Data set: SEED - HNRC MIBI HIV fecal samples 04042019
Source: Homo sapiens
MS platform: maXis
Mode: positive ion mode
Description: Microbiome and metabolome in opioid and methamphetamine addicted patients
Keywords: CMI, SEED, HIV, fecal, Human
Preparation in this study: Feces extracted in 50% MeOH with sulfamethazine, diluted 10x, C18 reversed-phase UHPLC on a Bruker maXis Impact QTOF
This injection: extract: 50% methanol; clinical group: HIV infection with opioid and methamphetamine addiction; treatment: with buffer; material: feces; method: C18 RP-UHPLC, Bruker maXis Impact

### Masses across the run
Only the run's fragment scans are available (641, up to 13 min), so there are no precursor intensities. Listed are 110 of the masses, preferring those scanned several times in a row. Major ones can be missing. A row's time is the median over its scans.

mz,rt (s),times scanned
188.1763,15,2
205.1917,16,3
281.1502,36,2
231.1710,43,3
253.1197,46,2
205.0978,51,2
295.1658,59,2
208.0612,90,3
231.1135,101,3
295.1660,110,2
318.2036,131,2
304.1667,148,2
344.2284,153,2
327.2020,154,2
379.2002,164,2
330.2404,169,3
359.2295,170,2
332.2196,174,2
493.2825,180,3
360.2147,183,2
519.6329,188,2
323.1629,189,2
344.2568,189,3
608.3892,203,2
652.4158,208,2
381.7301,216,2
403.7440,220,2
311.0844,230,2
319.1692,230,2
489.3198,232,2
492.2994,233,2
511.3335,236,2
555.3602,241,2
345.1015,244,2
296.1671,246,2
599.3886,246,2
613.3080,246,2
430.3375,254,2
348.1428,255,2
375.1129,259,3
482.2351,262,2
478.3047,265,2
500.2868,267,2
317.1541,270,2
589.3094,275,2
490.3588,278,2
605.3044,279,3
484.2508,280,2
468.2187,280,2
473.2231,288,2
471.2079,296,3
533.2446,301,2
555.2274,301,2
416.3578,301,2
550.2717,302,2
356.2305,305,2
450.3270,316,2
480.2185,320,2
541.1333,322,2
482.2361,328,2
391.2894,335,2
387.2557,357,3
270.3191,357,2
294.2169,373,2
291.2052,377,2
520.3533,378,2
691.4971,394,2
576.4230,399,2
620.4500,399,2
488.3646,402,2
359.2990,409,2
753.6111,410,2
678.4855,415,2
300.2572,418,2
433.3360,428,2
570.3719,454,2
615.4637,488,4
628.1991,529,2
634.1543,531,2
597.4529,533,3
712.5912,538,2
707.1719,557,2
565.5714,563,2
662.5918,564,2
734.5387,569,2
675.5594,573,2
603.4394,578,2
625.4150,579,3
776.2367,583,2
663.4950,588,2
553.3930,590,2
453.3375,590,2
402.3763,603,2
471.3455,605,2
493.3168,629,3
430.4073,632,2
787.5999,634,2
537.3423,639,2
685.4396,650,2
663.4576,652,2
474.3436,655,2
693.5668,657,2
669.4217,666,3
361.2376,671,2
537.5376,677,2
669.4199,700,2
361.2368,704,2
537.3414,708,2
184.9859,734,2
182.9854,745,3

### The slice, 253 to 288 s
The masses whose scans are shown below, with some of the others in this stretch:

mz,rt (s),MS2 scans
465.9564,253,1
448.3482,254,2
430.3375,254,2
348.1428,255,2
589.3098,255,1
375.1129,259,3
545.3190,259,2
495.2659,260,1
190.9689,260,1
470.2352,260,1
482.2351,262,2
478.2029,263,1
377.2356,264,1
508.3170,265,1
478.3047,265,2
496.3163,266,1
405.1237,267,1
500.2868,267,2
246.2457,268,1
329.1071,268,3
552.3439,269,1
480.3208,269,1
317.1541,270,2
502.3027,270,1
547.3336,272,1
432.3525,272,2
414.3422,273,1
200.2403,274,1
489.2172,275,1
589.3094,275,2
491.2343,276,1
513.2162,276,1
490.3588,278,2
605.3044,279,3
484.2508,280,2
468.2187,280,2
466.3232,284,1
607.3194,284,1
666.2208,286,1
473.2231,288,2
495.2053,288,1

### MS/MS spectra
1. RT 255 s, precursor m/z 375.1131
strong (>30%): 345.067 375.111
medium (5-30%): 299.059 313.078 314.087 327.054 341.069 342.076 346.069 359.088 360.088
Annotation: Candidate ion formulas, none certain: C17H19N4O4S+ 0.17; C25H15N2O2+ 0.12.

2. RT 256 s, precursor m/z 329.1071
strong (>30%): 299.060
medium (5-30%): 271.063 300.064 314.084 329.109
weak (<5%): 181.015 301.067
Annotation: Candidate ion formulas, none certain: C10H18N4NaO7+ 0.11.

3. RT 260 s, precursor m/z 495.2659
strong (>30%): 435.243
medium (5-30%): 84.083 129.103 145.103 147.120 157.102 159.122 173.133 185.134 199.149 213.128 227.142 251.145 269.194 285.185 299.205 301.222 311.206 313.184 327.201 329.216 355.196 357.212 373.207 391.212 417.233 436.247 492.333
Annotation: Precursor loses C2H4O2 to 435.243. Small ions: 173.133 C13H17+, 157.102 C12H13+, 145.103 C11H13+.

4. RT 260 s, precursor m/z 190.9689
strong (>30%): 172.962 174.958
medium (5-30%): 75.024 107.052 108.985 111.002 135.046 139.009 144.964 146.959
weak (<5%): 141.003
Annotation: Likely inorganic or metal-containing ion. A better scan would help confirm this.

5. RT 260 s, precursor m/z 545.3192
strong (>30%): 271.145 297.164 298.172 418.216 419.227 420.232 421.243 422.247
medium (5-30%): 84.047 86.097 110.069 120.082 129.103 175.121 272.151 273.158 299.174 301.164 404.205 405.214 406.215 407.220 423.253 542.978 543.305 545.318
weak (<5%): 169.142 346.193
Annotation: Small ions: 120.082 C8H10N+, 86.097 C5H12N+.

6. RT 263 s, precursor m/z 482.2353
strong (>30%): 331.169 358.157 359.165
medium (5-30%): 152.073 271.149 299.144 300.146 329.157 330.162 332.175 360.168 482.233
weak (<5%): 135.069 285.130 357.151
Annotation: Candidate ion formulas, none certain: C19H36N3O11+ 0.09.

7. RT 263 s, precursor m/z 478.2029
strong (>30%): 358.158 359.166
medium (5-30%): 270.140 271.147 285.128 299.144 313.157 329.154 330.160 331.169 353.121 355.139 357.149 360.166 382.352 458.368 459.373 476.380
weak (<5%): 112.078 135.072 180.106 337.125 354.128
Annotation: Candidate ion formulas, none certain: C31H28NO4+ 0.24; C28H32NO4S+ 0.10.

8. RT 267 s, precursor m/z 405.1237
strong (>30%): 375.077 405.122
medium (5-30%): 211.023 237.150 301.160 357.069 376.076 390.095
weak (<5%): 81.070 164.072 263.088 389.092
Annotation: [M+K]+ of C22H18N6; best candidate, uncertain: Rilpivirine, Cc1cc(C=CC#N)cc(C)c1Nc1ccnc(Nc2ccc(C#N)cc2)n1. Another ion of the same compound would help confirm this.
Peaks:
  81.070 C6H9+
  375.077 C20H12KN6+ loss of C2H6
  389.092 C21H14KN6+ loss of CH4
  405.122 C22H18KN6+ precursor

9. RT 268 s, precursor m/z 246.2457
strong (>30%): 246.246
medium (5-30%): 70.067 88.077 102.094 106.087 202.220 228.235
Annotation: The ion is C14H32NO2+.
Peaks:
  228.235 C14H30NO+ loss of H2O
  246.246 C14H32NO2+ precursor

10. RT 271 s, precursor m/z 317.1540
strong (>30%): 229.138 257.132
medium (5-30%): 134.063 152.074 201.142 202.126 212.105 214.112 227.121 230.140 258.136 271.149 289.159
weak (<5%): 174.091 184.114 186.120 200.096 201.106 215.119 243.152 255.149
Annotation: Candidate ion formulas, none certain: C14H25N2O4S+ 0.44. Precursor loses CH2O2 to 271.149, C2H4O2 to 257.132.

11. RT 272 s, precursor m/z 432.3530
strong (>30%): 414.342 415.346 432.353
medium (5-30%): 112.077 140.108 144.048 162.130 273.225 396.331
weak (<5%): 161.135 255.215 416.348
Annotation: Precursor loses H2O to 414.342. Small ions: 112.077 C6H10NO+.

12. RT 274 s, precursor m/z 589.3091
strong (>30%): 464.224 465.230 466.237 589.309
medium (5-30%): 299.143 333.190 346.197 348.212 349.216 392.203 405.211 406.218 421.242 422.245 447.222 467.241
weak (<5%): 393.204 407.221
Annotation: Candidate ion formulas, none certain: C26H45N4O11+ 0.41; C31H45N2O9+ 0.19.

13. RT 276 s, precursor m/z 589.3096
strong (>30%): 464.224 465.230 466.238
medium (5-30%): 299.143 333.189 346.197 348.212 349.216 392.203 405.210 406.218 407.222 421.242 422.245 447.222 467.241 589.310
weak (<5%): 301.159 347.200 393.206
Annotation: Candidate ion formulas, none certain: C26H45N4O11+ 0.10.

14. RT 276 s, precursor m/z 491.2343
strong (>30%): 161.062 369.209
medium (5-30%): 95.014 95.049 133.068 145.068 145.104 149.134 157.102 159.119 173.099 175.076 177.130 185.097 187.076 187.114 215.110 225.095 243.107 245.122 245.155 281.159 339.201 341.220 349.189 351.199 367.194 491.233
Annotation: Small ions: 157.102 C12H13+, 149.134 C11H17+, 95.014 C5H3O2+.

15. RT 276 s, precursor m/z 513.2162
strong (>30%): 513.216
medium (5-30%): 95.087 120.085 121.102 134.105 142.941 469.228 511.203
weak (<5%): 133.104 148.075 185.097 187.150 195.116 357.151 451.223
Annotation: Precursor loses CO2 to 469.228. Small ions: 121.102 C9H13+, 95.087 C7H11+.

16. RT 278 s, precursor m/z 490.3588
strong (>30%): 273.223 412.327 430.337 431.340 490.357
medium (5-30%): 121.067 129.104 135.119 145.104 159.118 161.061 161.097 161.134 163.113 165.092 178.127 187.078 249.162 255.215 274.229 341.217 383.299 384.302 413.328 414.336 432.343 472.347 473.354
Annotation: Precursor loses H2O to 472.347, C2H4O2 to 430.337. Small ions: 163.113 C11H15O+, 161.134 C12H17+, 159.118 C12H15+, 129.104 C6H13N2O+.

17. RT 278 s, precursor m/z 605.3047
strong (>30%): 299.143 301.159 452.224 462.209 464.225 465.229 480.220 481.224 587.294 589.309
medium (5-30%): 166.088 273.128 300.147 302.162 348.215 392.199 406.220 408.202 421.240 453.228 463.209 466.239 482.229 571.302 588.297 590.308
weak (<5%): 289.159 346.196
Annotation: Candidate ion formulas, none certain: C29H46N2NaO10+ 0.20; C26H45N4O12+ 0.09. Precursor loses H2O to 587.294.

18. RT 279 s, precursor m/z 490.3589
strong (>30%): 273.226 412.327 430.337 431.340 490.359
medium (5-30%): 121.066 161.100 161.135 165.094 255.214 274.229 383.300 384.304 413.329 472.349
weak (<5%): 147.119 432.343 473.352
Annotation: Precursor loses H2O to 472.349, C2H4O2 to 430.337. Small ions: 121.066 C8H9O+.

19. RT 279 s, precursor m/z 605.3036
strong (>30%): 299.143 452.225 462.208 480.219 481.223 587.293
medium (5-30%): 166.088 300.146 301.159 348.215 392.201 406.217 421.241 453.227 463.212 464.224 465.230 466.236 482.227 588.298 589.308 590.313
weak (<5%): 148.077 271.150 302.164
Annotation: C33H41N4O7+; most likely C33H40N4O7 as [M+H]+. No structure assigned. Class: Tetrapyrroles and derivatives.
Peaks:
  148.077 C9H10NO+
  166.088 C9H12NO2+
  299.143 C22H19O+
  301.159 C22H21O+
  348.215 C15H30N3O6+
  452.225 C30H30NO3+ loss of C3H11N3O4
  464.224 C31H30NO3+
  465.230 C28H33O6+ loss of C5H8N4O
  587.293 C33H39N4O6+ loss of H2O

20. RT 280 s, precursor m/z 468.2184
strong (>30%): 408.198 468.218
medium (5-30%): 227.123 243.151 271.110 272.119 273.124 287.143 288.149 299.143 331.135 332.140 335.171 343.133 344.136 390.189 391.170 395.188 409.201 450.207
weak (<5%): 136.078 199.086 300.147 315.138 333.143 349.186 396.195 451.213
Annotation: C25H30N3O6+; most likely C25H29N3O6 as [M+H]+. No structure assigned.

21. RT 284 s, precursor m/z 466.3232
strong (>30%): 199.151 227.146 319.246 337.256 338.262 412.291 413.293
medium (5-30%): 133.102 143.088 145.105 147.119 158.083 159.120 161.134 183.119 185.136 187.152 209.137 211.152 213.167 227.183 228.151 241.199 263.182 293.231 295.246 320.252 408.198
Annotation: Precursor loses 3 H2O to 412.291. Small ions: 161.134 C12H17+, 133.102 C10H13+.

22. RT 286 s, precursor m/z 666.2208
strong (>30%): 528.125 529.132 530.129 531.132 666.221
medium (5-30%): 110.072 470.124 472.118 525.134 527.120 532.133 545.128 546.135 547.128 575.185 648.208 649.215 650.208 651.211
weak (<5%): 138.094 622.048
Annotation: Candidate ion formulas, none certain: C33H37N3O10P+ 0.20.

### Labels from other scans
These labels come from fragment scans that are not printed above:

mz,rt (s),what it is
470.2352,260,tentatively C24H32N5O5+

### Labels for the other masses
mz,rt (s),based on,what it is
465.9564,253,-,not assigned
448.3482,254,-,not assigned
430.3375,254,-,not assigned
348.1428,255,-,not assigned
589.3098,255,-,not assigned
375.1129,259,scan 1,not assigned
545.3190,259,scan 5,not assigned
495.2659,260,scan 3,not assigned
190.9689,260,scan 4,probably an inorganic or metal-containing ion
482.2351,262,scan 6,not assigned
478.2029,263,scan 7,not assigned
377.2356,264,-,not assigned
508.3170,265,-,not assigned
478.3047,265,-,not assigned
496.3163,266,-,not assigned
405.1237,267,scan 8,"tentatively Rilpivirine, C22H18N6 [M+K]+"
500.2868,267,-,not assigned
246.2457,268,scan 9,C14H32NO2+
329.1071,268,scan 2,not assigned
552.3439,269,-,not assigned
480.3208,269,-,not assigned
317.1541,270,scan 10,not assigned
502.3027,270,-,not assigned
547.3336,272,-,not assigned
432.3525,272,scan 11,not assigned
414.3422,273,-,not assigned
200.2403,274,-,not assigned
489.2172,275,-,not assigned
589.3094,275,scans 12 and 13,not assigned
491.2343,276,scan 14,not assigned
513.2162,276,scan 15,not assigned
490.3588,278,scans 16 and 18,not assigned
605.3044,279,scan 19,probably C33H40N4O7 [M+H]+
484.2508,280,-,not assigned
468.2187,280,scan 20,probably C25H29N3O6 [M+H]+
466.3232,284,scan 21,not assigned
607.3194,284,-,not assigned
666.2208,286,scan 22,not assigned
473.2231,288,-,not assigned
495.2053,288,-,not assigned